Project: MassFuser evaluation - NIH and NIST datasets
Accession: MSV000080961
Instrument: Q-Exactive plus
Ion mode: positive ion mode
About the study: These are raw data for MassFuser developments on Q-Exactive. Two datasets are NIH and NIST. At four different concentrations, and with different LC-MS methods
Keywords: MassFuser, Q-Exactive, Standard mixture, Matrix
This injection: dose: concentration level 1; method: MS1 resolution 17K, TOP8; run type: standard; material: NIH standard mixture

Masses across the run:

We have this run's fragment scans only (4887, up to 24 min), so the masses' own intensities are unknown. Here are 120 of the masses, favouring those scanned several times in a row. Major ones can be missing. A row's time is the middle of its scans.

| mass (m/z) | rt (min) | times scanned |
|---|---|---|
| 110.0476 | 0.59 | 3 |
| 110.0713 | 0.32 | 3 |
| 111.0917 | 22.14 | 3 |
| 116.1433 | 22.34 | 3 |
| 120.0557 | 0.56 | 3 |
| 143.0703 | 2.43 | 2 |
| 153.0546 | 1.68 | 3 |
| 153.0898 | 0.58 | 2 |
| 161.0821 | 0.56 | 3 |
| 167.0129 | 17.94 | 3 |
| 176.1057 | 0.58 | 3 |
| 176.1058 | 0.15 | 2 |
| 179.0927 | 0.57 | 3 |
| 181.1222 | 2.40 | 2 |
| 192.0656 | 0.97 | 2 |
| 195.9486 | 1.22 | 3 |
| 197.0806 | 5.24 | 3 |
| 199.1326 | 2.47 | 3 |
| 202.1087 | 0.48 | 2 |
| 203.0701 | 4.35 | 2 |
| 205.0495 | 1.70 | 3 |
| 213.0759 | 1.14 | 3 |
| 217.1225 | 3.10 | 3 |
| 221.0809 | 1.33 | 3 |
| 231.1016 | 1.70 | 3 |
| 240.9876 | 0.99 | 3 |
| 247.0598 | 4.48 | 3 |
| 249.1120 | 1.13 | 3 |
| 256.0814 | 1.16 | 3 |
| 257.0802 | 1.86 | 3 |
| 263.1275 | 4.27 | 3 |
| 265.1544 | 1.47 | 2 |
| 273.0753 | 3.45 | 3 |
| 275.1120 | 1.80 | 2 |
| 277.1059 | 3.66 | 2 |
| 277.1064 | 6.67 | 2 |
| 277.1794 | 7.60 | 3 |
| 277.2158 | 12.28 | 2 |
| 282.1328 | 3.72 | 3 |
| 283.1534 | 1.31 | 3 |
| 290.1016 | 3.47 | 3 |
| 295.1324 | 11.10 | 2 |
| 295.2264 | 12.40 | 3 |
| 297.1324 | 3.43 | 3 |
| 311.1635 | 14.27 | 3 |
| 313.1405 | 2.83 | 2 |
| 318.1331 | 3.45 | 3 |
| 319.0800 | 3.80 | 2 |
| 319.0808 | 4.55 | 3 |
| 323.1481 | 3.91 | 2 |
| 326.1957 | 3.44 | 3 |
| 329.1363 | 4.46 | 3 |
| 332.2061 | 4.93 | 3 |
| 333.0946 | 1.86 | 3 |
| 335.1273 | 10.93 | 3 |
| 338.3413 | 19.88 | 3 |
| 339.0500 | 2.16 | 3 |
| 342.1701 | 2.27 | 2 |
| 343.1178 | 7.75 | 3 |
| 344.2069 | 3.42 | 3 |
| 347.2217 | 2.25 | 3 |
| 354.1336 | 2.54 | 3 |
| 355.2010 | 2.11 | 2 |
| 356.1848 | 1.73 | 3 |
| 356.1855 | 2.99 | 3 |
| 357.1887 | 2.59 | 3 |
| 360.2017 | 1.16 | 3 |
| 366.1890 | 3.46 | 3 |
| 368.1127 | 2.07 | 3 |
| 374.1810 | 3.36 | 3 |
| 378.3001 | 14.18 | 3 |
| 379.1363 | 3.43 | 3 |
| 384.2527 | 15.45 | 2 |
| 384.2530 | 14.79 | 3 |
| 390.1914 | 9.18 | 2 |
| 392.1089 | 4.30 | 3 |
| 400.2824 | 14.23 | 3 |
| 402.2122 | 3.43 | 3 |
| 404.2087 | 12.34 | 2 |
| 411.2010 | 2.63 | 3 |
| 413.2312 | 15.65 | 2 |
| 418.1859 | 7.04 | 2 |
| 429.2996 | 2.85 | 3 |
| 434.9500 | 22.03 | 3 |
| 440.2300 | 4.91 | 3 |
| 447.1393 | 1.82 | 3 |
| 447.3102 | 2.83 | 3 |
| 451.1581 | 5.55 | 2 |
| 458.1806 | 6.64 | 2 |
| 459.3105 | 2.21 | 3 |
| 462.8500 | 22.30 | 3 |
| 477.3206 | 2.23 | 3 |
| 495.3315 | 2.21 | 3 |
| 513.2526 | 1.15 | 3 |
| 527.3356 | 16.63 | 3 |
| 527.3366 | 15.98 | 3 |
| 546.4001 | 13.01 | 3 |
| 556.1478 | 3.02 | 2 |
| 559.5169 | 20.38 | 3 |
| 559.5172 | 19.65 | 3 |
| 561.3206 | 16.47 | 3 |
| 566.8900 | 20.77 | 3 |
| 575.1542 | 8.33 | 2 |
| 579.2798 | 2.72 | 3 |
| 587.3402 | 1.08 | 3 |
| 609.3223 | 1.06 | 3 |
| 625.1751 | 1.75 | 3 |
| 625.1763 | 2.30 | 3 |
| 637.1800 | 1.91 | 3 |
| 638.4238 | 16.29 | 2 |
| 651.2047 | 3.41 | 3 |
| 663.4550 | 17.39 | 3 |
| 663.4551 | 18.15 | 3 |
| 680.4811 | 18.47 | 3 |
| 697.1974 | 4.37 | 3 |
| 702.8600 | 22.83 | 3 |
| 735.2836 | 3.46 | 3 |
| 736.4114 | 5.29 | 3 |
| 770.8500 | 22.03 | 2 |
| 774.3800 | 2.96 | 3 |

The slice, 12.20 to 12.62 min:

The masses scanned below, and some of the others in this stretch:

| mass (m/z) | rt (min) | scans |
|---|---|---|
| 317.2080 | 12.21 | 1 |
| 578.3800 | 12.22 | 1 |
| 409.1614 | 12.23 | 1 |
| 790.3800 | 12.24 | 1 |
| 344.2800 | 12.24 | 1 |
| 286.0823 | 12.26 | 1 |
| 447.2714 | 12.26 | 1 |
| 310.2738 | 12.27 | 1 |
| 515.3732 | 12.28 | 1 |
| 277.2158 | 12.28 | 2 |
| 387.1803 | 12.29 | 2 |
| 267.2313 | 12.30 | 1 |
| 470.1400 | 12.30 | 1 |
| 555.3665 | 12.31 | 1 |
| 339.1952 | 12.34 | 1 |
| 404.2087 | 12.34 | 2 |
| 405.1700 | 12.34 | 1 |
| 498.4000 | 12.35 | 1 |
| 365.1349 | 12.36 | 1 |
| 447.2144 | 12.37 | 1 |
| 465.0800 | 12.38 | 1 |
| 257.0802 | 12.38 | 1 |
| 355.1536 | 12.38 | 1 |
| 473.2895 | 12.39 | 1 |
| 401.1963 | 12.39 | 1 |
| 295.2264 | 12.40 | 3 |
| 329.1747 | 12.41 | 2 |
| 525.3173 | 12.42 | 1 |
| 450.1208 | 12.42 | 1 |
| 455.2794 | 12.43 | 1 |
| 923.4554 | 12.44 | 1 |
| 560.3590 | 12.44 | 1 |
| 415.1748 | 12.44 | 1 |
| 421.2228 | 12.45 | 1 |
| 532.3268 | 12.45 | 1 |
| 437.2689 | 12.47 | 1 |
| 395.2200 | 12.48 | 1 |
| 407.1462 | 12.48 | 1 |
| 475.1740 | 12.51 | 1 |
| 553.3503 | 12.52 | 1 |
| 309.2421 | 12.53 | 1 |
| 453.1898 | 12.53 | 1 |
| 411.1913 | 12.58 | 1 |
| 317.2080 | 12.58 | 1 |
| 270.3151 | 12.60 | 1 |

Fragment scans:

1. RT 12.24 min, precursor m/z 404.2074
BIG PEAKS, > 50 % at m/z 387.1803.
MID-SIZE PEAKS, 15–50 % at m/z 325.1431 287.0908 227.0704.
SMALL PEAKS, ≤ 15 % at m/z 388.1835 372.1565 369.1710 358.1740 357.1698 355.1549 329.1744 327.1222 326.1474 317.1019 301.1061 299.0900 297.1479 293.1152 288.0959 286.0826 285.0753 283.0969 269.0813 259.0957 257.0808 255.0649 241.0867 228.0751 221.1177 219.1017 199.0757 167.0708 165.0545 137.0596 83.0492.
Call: Fragments: 387.1803 C22H27O6+, 325.1431 C20H21O4+, 287.0908 C16H15O5+, 227.0704 C14H11O3+. Level 3: related to the [M+NH4]+ ion of Schisandrin B, COc1cc2c(c(OC)c1OC)-c1c(cc3c(c1OC)OCO3)CC(C)C(C)C2, with -CH2 (-14.0157 Da). That gives C22H26O6 ([M+NH4]+). Most simply one CH2 fewer (demethylated form or lower homolog), position undetermined. Treat the relationship as a lead only.

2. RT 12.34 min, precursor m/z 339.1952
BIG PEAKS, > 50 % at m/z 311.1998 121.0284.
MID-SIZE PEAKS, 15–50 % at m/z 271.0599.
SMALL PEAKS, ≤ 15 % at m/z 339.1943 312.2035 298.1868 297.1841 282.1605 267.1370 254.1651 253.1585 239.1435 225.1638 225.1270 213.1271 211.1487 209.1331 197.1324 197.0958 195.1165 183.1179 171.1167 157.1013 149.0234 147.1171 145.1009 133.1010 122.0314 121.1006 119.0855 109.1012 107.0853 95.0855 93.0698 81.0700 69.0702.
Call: Mass differences fit CO to 311.1998. Ion formula probably C22H27O3+.

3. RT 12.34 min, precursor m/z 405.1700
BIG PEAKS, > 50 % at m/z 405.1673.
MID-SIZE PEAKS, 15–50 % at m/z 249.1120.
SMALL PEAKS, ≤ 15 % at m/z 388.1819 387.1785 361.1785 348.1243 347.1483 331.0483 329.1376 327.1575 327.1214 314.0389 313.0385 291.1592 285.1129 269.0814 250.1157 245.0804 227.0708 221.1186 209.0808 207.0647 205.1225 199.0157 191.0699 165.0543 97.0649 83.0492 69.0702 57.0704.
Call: Fragments with one fitting formula: 83.0492 C5H7O+, 57.0704 C4H9+. No confident formula. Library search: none.

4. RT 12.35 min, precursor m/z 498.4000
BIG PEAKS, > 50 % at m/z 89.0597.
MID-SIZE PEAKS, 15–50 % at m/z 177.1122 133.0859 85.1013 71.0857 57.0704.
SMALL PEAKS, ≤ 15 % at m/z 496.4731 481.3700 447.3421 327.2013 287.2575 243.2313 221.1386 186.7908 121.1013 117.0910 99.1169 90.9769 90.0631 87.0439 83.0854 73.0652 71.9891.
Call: Assigned ions: 133.0859 C6H13O3+, 89.0597 C4H9O2+. Tentatively CCCCCCCCCCCOCCOCCOCCOCCOCCOCCOCCO or a related isomer (C25H52O8, [M+NH4]+). Class: Organooxygen compounds.

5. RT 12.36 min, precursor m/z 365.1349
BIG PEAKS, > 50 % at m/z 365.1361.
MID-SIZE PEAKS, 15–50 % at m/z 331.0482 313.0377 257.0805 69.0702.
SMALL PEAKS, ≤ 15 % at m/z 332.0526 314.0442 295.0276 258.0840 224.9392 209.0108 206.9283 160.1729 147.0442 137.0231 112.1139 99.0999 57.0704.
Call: Ion formula probably C20H22NaO5+. Another ion of the same compound would help confirm this.

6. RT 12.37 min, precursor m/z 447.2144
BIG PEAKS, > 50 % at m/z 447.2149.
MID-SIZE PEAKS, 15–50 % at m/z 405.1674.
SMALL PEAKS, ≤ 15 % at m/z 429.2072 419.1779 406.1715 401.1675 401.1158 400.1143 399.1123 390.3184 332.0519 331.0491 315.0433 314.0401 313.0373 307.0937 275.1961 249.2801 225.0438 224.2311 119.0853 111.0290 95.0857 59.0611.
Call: Mass differences fit C3H6 to 405.1674. Tentative formulas, best first: C23H31N2O7+, score 0.26. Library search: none.

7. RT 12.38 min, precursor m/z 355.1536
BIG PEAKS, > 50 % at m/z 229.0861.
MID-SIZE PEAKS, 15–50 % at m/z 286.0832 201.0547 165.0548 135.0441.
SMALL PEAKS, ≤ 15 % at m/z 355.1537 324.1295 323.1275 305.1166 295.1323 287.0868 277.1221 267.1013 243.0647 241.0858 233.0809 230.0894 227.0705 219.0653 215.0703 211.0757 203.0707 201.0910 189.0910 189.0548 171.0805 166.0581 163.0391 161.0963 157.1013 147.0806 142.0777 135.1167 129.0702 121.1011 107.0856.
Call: Assigned product ions: 323.1275 C20H19O4+, 229.0861 C14H13O3+, 201.0547 C12H9O3+, 189.0910 C12H13O2+, 165.0548 C9H9O3+, 135.0441 C8H7O2+. Ion formula C21H23O5+; adduct and structure open. Class: Coumarins and derivatives.

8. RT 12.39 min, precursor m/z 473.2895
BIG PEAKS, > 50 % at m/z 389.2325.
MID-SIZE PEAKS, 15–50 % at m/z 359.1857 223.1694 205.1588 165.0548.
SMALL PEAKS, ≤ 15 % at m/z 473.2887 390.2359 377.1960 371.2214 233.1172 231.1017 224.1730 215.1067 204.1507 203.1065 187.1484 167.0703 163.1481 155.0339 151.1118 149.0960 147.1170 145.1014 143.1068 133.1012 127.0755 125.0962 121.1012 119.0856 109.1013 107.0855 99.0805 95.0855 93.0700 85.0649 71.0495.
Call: C28H41O6+; most likely C28H40O6 as [M+H]+. No structure assigned.

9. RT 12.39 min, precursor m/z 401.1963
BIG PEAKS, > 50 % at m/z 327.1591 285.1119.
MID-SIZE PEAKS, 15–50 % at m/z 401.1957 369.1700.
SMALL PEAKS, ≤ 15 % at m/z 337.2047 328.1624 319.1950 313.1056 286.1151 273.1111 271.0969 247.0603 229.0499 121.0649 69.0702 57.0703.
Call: Fragment formulas: 369.1700 C22H25O5+, 327.1591 C20H23O4+, 285.1119 C17H17O4+, 271.0969 C16H15O4+. C23H29O6+; most likely C23H28O6 as [M+H]+. No structure assigned.

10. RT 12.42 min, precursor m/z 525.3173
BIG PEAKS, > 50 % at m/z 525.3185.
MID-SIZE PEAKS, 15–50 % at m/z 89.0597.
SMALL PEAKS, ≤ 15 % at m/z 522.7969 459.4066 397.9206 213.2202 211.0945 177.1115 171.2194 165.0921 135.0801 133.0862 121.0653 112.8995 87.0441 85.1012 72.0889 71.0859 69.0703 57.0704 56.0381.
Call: Fragments with one fitting formula: 133.0862 C6H13O3+, 121.0653 C8H9O+, 89.0597 C4H9O2+, 85.1012 C6H13+, 71.0859 C5H11+. Possible markers: 133.0862 (polyethylene glycol unit), 89.0597 (polyethylene glycol unit). Tentative formulas, best first: C25H50O9P+, score 0.49; C27H45N2O8+, score 0.32. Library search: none.

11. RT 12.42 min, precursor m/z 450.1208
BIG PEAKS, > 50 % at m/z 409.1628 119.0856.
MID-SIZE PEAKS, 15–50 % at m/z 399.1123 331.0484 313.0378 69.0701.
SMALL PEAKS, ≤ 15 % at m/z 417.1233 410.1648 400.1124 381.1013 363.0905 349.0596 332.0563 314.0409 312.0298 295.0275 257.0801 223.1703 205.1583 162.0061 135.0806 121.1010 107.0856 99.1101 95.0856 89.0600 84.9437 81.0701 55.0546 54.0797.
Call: Fragments with one fitting formula: 135.0806 C9H11O+, 119.0856 C9H11+, 107.0856 C8H11+, 69.0701 C5H9+. No confident formula. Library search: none.

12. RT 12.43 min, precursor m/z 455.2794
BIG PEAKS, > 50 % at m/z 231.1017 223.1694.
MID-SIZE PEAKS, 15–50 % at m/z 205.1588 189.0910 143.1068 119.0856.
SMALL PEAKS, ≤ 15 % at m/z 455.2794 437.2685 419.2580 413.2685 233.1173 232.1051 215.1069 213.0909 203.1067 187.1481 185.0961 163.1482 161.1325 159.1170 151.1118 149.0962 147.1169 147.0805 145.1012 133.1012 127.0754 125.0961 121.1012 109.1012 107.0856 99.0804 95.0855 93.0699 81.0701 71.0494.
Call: Elutes with scan 8, and the two masses fit one molecule, C28H40O6, as [M+H]+ there and [M+H-H2O]+ here. The ion is then C28H39O5+.

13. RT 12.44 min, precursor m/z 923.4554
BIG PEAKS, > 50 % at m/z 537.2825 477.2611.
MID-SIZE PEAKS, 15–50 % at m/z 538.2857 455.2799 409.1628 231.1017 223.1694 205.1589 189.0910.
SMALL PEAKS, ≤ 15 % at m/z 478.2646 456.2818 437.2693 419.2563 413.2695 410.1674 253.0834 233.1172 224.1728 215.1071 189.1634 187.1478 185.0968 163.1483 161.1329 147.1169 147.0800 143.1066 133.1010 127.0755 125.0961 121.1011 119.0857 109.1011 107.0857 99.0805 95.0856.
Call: Fragments with one fitting formula: 163.1483 C12H19+, 147.1169 C11H15+, 125.0961 C8H13O+, 119.0857 C9H11+, 107.0857 C8H11+. No confident formula. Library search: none.

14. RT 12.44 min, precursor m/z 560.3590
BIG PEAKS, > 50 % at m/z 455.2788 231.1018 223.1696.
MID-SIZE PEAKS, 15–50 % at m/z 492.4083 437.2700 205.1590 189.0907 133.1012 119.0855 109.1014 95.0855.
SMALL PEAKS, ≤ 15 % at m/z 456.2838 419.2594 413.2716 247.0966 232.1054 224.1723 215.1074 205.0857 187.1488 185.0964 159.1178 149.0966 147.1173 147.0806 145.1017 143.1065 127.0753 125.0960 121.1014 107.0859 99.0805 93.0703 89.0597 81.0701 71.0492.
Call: C32H50NO7+; most likely C32H46O7 as [M+NH4]+. No structure assigned.
Candidates for C32H46O7 [M+NH4]+, with the chance of each: 0.22 CC=C(C)C(OC(=O)CCC)C(C)C1=CC(=O)C2=C(OC3(C)CCC4OC(C(C)(C)O)CCC4(C)C3C2)C1=O; 0.78 none of these

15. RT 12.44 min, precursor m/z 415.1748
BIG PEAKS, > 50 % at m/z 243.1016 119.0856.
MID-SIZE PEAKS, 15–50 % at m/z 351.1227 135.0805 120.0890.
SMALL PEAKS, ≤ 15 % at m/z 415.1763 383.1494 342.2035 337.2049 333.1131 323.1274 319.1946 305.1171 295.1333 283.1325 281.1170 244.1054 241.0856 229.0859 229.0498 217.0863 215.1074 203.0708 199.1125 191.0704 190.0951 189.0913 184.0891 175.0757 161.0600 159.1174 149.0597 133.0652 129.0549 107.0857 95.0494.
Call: Mass differences fit CH4O to 383.1494, C5H8O4 to 283.1325. Fragments with one fitting formula: 135.0805 C9H11O+, 119.0856 C9H11+, 107.0857 C8H11+. Tentative formulas, best first: C23H27O7+, score 0.79. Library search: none.

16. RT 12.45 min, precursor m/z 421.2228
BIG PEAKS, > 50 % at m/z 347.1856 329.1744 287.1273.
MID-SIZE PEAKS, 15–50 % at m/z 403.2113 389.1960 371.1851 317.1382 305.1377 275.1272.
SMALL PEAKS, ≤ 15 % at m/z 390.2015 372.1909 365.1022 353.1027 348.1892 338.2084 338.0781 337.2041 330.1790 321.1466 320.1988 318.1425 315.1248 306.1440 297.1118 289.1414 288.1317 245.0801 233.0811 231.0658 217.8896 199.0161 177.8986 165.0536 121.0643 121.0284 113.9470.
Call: Mass differences fit H2O to 403.2113, CH4O to 389.1960. No confident formula. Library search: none.

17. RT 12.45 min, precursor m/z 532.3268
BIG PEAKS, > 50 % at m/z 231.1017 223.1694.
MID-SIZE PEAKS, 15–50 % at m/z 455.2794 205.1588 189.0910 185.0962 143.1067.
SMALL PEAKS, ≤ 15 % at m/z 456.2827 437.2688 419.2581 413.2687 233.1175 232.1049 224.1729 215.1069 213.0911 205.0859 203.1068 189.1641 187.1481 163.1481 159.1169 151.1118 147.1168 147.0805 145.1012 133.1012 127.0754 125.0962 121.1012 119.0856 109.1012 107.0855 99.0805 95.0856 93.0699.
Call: C30H46NO7+; most likely C30H42O7 as [M+NH4]+. No structure assigned.
Candidates for C30H42O7 [M+NH4]+, with the chance of each: 0.43 Stemphone C, CC=C(C)C(OC(C)=O)C(C)C1=CC(=O)C2=C(OC3(C)CCC4OC(C(C)(C)O)CCC4(C)C3C2)C1=O; 0.06 Anhydrocochlioquinone A, CCC(C)C(OC(C)=O)C(C)C1=CC(=O)C2=C(OC3C(=C2)C2(C)CCC(C(C)(C)O)OC2CC3C)C1=O; 0.51 none of these

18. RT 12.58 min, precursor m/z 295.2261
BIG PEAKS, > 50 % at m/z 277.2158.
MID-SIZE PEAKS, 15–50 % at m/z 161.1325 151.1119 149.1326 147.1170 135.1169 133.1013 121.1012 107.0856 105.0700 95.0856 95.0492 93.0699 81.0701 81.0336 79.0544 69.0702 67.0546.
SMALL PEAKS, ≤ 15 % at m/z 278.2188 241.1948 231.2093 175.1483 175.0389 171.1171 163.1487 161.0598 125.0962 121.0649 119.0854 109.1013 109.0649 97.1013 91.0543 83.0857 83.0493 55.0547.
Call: Mass differences fit H2O to 277.2158, 3 H2O to 241.1948. A weak lead: FA 18:3;O, C18H30O3, [M+H]+.

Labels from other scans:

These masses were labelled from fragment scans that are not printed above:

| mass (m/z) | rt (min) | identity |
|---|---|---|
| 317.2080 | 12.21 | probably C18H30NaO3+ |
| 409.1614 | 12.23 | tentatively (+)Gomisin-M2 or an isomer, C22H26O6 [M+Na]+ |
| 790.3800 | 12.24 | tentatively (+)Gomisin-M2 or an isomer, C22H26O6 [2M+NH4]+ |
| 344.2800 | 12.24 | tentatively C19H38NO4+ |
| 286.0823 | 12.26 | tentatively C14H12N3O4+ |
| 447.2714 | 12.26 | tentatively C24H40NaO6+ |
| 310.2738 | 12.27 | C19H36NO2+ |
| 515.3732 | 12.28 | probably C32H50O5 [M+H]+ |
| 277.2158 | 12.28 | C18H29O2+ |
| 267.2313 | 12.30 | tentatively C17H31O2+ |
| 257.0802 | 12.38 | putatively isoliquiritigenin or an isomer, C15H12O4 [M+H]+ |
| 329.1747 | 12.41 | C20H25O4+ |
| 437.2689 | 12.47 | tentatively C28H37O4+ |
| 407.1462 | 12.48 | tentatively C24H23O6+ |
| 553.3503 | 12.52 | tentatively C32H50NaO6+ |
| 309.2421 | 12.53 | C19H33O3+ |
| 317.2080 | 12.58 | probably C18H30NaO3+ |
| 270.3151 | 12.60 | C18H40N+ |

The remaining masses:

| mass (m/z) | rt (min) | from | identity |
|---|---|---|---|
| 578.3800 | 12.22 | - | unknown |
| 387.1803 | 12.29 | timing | probably [M+H]+ of the molecule that gives 409.1614 (tentatively (+)Gomisin-M2 or an isomer) |
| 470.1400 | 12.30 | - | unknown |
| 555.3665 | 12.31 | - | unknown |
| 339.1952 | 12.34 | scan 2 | tentatively C22H27O3+ |
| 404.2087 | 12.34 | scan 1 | probably C22H26O6 [M+NH4]+ |
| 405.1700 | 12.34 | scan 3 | unknown |
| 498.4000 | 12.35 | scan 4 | tentatively CCCCCCCCCCCOCCOCCOCCOCCOCCOCCOCCO or an isomer, C25H52O8 [M+NH4]+, usually a lab contaminant |
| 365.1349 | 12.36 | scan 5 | tentatively C20H22NaO5+ |
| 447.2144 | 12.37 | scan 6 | unknown |
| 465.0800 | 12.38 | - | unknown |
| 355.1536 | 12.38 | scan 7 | C21H23O5+ |
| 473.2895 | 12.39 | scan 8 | probably C28H40O6 [M+H]+ |
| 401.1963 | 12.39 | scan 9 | probably C23H28O6 [M+H]+ |
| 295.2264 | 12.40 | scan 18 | tentatively FA 18:3;O, C18H30O3 [M+H]+ |
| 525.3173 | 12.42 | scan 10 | unknown |
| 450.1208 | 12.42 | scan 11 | unknown |
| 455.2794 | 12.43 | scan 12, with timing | probably [M+H-H2O]+ of the molecule that gives 473.2895 (C28H40O6) |
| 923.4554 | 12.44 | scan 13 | unknown |
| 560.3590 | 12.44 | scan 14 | probably C32H46O7 [M+NH4]+ |
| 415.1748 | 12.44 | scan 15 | unknown |
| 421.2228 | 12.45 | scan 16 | unknown |
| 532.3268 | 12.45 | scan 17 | probably C30H42O7 [M+NH4]+ |
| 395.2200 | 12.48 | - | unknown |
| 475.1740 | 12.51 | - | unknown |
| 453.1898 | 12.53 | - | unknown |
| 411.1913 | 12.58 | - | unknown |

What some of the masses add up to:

- At 12.23 min, 2 masses probably come from one molecule, tentatively (+)Gomisin-M2 or an isomer (C22H26O6): 409.1614 [M+Na]+ and 387.1803 [M+H]+.
- At 12.39 min, 2 masses probably come from one molecule, C28H40O6: 473.2895 [M+H]+ and 455.2794 [M+H-H2O]+.